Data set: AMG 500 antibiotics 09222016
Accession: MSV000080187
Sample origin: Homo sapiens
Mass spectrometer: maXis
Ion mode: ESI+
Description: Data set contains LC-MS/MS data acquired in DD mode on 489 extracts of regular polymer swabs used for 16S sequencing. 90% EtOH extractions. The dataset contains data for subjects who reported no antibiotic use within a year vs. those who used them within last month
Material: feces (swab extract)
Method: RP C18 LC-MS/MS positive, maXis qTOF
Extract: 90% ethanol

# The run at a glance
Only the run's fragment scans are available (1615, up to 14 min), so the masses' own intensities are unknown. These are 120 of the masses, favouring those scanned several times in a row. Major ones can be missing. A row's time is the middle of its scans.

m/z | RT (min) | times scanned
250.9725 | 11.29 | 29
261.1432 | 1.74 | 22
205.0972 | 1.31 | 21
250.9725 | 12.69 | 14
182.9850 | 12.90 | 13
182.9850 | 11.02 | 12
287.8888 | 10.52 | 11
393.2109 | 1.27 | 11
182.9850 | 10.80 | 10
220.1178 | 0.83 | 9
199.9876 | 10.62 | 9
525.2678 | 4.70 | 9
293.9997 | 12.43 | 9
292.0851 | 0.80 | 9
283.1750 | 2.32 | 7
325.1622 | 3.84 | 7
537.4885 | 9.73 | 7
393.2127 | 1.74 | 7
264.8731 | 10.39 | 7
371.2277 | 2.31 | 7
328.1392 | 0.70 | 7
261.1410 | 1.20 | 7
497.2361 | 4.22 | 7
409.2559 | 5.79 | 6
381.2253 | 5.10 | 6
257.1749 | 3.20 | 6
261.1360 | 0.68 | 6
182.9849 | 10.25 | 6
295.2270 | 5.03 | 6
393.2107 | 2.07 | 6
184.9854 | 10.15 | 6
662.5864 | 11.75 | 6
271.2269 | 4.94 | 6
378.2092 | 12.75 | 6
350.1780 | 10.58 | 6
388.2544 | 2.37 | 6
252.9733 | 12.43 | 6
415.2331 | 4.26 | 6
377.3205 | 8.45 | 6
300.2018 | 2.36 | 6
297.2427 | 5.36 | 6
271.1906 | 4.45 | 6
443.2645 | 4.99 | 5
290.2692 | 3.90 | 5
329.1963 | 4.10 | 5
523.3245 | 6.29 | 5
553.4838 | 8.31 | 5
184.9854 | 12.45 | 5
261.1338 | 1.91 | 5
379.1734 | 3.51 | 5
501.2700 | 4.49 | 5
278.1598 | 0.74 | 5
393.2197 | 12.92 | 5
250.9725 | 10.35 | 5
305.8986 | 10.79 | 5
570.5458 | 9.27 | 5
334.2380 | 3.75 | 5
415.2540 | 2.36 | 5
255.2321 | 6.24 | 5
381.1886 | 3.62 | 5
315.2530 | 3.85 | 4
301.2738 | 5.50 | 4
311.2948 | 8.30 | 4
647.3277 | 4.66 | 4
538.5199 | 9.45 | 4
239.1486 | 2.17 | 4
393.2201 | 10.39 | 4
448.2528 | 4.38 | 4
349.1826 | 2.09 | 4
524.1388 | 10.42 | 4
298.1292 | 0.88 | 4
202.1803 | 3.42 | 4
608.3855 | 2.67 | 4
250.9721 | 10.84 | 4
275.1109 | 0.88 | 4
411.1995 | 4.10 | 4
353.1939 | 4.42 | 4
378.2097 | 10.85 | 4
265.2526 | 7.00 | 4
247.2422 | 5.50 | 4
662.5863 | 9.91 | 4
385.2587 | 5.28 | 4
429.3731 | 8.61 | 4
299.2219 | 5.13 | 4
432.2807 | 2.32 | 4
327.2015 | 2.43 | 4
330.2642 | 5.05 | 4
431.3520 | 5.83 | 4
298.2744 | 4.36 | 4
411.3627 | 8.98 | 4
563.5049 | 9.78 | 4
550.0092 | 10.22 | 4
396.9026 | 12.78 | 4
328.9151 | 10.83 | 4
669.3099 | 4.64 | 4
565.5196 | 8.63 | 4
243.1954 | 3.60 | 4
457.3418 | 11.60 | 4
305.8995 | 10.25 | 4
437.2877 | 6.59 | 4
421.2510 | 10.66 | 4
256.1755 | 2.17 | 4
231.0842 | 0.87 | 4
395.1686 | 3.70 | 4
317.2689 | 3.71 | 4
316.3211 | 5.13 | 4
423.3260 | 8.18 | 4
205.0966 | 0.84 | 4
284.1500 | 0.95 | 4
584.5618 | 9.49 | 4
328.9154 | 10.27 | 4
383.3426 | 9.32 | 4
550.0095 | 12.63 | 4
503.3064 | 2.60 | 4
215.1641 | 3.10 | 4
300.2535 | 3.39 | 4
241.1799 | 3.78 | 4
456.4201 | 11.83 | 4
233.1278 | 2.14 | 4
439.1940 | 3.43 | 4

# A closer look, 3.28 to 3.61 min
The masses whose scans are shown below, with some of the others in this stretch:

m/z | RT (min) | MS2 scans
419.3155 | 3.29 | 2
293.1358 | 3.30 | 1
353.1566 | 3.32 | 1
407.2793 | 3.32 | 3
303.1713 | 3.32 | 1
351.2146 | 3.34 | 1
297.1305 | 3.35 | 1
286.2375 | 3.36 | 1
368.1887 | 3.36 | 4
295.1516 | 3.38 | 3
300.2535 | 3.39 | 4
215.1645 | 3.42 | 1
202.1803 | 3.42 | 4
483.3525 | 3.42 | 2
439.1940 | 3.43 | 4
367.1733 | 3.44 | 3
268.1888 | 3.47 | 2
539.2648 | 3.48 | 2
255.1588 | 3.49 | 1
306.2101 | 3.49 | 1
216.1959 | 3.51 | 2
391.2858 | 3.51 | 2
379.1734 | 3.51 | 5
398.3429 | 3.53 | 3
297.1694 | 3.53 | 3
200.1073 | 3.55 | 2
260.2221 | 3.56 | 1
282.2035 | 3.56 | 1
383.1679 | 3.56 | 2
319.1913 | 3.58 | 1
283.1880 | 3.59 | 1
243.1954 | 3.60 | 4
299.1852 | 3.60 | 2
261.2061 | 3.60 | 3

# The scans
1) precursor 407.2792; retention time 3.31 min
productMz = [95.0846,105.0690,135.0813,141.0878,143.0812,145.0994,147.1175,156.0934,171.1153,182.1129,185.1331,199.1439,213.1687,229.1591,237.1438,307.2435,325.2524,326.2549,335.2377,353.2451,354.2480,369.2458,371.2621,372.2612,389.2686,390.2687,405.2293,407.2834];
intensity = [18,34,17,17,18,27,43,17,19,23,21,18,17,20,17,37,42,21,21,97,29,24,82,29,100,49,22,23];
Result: The ion is C24H39O5+.

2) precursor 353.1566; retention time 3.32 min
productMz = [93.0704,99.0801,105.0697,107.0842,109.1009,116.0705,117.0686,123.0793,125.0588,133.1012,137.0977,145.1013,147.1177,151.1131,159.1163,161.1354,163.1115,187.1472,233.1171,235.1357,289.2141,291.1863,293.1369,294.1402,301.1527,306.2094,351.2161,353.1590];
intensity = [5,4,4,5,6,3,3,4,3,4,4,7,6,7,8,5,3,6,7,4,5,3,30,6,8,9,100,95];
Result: By mass alone: 159.1163 C12H15+, 109.1009 C8H13+.

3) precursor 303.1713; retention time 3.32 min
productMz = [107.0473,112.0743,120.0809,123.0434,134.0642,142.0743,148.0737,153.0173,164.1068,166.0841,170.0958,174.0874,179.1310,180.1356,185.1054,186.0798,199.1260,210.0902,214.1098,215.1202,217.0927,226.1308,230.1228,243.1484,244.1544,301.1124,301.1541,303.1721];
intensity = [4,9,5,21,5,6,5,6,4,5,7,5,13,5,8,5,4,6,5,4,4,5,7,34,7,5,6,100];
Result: Mass differences fit C2H4O2 to 243.1484. By mass alone: 170.0958 C12H12N+, 164.1068 C10H14NO+, 123.0434 C7H7O2+, 120.0809 C8H10N+.

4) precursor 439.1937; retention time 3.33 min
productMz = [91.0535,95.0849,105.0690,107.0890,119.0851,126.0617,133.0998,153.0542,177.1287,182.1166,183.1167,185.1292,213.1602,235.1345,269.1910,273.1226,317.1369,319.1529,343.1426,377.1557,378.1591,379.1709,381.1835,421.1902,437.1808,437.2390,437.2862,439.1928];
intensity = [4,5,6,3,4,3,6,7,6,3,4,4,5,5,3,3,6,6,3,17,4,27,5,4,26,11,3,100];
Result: Tentative composition C20H32NaO9+.
Peak assignments:
91.0535: C7H7+
95.0849: C7H11+
105.0690: C8H9+
119.0851: C9H11+
133.0998: C10H13+
153.0542: C8H9O3+
183.1167: C14H15+
317.1369: C18H21O5+
319.1529: C18H23O5+
377.1557: C18H26NaO7+
379.1709: C18H28NaO7+
439.1928: precursor

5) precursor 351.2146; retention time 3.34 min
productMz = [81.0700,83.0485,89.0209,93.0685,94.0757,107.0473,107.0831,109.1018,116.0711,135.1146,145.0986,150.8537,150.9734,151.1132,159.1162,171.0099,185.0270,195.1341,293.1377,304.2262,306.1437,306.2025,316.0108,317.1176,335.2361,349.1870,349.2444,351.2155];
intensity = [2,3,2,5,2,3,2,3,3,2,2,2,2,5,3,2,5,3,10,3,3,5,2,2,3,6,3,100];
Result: By mass alone: 159.1162 C12H15+, 83.0485 C5H7O+, 81.0700 C6H9+.

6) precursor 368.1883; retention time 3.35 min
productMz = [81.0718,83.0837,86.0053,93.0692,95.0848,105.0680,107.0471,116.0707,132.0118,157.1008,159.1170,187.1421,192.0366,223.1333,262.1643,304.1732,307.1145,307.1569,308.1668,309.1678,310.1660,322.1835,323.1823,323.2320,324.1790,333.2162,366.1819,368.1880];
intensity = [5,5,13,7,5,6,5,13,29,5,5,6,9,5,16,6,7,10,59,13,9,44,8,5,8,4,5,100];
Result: Tentative composition C19H30NO4S+. A better scan would help confirm this.
Peak assignments:
86.0053: C3H4NS+
93.0692: C7H9+
95.0848: C7H11+
116.0707: C5H10NO2+
132.0118: C4H6NO2S+
157.1008: C12H13+
159.1170: C12H15+
308.1668: C17H26NO2S+
322.1835: C18H28NO2S+

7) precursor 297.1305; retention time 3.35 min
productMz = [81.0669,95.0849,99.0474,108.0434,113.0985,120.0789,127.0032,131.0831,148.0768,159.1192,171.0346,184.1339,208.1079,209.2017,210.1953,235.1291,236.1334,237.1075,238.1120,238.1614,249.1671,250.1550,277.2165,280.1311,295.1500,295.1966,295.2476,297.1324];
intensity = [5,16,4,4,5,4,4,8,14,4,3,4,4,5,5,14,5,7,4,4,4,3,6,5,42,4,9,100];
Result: Mass differences fit C2H4O2 to 237.1075. By mass alone: 95.0849 C7H11+.

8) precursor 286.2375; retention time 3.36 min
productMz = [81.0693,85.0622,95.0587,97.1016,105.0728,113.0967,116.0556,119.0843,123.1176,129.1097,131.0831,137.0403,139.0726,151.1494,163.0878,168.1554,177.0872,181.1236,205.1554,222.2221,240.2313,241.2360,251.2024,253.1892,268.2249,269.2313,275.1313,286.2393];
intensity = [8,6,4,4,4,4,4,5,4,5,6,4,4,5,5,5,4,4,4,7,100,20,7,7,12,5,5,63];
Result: Mass differences fit H2O to 268.2249, CH2O2 to 240.2313. Tentative formulas, best first: C16H32NO3+ 0.61. If right, neutral C16H31NO3, [M+H]+. If C16H32NO3+: peaks explained: 240.2313 C15H30NO+, 119.0843 C9H11+, 113.0967 C7H13O+, 97.1016 C7H13+, 81.0693 C6H9+.

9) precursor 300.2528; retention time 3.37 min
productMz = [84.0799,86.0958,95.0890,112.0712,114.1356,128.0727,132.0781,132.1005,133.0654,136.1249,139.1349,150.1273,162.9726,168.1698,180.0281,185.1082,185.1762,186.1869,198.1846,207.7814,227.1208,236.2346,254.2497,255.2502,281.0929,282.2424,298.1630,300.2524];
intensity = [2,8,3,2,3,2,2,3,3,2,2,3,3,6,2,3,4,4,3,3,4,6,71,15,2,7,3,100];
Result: Tentative composition C17H34NO3+.

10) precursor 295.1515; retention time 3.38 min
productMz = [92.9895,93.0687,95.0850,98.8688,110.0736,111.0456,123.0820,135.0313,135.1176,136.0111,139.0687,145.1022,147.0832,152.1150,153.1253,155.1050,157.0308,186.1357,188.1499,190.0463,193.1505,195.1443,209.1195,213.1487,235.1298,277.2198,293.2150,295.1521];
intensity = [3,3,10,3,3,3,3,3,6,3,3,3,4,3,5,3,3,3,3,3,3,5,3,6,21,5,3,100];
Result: Tentative composition C14H24NaO5+.

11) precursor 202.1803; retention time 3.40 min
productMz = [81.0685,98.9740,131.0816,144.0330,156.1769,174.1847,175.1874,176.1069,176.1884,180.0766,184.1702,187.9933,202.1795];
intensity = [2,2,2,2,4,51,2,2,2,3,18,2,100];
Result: Ion C11H24NO2+, likely [M+H]+ of C11H23NO2; structure open. A better scan would help confirm this.
Peak assignments:
174.1847: C10H24NO+
202.1795: precursor
Possible structures for C11H23NO2 [M+H]+ (probability):
11-aminoundecanoicacid, NCCCCCCCCCCC(=O)O 12%
something else 88%

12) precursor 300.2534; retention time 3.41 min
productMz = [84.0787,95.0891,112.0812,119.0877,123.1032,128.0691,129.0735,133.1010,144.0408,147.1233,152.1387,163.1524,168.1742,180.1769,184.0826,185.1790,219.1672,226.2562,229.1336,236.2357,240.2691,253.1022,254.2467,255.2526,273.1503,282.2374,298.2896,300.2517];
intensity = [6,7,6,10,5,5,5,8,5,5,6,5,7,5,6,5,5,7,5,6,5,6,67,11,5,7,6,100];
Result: The ion is C17H34NO3+.
Peak assignments:
133.1010: C10H13+
168.1742: C11H22N+
236.2357: C16H30N+
254.2467: C16H32NO+
300.2517: precursor

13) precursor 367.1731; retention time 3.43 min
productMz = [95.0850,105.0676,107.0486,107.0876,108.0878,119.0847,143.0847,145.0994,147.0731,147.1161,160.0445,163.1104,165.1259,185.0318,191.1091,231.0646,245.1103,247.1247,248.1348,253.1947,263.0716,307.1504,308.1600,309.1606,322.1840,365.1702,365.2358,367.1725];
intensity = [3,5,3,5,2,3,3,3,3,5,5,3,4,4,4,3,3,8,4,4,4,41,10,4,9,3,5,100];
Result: Tentative composition C17H28NaO7+.
Peak assignments:
95.0850: C7H11+
107.0486: C7H7O+
119.0847: C9H11+
143.0847: C11H11+
147.1161: C11H15+
163.1104: C11H15O+
165.1259: C11H17O+
307.1504: C15H24NaO5+
308.1600: C17H24O5+•

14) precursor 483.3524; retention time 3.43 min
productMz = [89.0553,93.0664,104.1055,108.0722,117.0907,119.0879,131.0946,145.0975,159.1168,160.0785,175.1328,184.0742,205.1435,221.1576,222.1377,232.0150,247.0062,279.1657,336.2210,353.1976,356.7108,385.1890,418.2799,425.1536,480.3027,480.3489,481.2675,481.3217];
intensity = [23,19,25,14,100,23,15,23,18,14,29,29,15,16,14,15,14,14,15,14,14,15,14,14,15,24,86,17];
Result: [M+H]+ of C24H50O9; a weak lead is PPG (8), CC(O)COC(C)COC(C)COC(C)COC(C)COC(C)COC(C)COC(C)CO or something close to it. Some main peaks are unassigned, so the spectrum may be mixed.

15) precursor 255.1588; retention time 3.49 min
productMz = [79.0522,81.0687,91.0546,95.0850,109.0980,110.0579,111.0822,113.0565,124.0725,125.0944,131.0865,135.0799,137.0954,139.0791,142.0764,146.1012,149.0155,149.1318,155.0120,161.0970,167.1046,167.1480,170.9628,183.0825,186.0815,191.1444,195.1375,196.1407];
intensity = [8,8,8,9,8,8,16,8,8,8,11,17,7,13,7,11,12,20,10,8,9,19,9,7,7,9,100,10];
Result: Tentative composition C14H23O4+.
Peak assignments:
81.0687: C6H9+
91.0546: C7H7+
95.0850: C7H11+
135.0799: C9H11O+
137.0954: C9H13O+
149.1318: C11H17+
195.1375: C12H19O2+

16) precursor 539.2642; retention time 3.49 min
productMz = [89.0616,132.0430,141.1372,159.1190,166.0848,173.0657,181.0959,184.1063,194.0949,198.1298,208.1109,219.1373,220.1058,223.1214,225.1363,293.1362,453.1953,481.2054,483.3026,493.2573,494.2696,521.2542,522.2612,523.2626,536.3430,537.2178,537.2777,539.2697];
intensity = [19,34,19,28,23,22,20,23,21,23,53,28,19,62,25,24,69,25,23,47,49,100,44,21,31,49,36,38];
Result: Tentative composition C32H35N4O4+. A better scan would help confirm this.
Peak assignments:
141.1372: C8H17N2+
166.0848: C9H12NO2+
173.0657: C5H9N4O3+
181.0959: C9H13N2O2+
194.0949: C14H12N+
208.1109: C15H14N+
219.1373: C14H19O2+
223.1214: C15H15N2+
293.1362: C14H19N3O4+•
493.2573: C31H33N4O2+
521.2542: C32H33N4O3+
522.2612: C32H34N4O3+•
539.2697: precursor
Possible structures for C32H34N4O4 [M+H]+ (probability):
Okaramine P, CC(C)=CCc1cccc2c1NC1N3C(=O)C4C(O)c5c([nH]c6ccccc56)C(C)(C)C=CN4C(=O)C3CC21O 25%
something else 75%

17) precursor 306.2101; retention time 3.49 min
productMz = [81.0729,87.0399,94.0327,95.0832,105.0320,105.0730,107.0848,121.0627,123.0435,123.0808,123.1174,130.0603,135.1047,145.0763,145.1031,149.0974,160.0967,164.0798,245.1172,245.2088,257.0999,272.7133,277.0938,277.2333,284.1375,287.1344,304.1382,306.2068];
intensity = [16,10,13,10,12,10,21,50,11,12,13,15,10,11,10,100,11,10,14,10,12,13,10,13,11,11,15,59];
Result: By mass alone: 160.0967 C7H14NO3+.

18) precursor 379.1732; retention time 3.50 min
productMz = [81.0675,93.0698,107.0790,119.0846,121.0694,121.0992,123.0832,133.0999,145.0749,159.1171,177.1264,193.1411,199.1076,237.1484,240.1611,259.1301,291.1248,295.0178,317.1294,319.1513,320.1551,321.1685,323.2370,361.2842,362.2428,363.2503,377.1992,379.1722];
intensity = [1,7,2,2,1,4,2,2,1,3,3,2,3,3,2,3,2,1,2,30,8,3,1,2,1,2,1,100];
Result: Tentative composition C18H28NaO7+.
Peak assignments:
93.0698: C7H9+
119.0846: C9H11+
133.0999: C10H13+
159.1171: C12H15+
177.1264: C12H17O+
237.1484: C14H21O3+
259.1301: C14H20NaO3+
319.1513: C16H24NaO5+
321.1685: C18H25O5+
379.1722: precursor

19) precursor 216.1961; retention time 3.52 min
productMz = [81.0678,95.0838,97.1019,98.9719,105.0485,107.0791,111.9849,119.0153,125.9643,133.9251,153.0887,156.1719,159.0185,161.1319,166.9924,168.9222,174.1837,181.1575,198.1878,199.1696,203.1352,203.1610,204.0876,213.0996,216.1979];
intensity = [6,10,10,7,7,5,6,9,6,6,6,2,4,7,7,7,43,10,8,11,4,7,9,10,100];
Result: Mass differences fit NH3 to 199.1696, H2O + NH3 to 181.1575, C2H2O to 174.1837.

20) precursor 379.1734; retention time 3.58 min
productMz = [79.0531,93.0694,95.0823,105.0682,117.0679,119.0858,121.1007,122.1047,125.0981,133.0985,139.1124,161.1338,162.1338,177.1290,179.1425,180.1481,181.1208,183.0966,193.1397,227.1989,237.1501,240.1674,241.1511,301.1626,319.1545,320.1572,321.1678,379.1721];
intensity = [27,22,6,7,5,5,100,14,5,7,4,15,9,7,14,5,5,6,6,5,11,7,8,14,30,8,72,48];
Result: Ion C18H28NaO7+, likely [M+Na]+ of C18H28O7; structure open. Class: Carboxylic acids and derivatives.
Peak assignments:
79.0531: C6H7+
93.0694: C7H9+
119.0858: C9H11+
121.1007: C9H13+
179.1425: C12H19O+
181.1208: C11H17O2+
227.1989: C14H27O2+
301.1626: C15H25O6+
321.1678: C18H25O5+
379.1721: precursor

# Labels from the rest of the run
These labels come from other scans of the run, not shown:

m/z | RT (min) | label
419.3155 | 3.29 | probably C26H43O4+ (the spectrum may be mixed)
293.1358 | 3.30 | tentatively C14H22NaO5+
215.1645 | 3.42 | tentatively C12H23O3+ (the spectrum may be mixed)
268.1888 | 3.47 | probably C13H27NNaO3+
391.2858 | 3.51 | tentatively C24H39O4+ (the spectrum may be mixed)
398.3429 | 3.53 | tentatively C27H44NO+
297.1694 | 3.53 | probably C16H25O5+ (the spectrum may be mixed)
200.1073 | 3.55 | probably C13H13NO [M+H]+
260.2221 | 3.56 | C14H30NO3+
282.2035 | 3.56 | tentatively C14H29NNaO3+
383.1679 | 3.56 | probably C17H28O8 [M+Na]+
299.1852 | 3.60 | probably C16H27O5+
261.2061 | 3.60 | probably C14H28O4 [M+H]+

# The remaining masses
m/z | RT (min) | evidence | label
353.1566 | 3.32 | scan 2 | unknown
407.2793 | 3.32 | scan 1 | probably C24H39O5+
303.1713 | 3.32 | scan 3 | unknown
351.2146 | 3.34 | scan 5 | unknown
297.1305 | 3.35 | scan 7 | unknown
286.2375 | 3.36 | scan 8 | unknown
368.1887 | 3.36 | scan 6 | tentatively C19H30NO4S+
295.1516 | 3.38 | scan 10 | tentatively C14H24NaO5+
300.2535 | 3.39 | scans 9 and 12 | tentatively C17H34NO3+
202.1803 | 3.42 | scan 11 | probably C11H23NO2 [M+H]+
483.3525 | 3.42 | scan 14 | tentatively PPG (8) or an isomer, C24H50O9 [M+H]+ (the spectrum may be mixed), usually a lab contaminant
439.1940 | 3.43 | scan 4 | tentatively C20H32NaO9+
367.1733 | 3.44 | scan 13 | tentatively C17H28NaO7+
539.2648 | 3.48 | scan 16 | tentatively C32H35N4O4+
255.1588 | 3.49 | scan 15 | tentatively C14H23O4+
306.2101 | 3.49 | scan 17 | unknown
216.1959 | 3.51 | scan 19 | unknown
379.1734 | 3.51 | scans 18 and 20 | probably C18H28O7 [M+Na]+
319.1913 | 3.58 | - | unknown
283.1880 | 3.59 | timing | probably [M+Na]+ of the molecule that gives 261.2061 (C14H28O4)
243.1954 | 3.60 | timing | probably [M+H-H2O]+ of the molecule that gives 261.2061 (C14H28O4)

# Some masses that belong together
- At 3.60 min, 3 masses probably come from one molecule, C14H28O4: 261.2061 [M+H]+, 283.1880 [M+Na]+ and 243.1954 [M+H-H2O]+.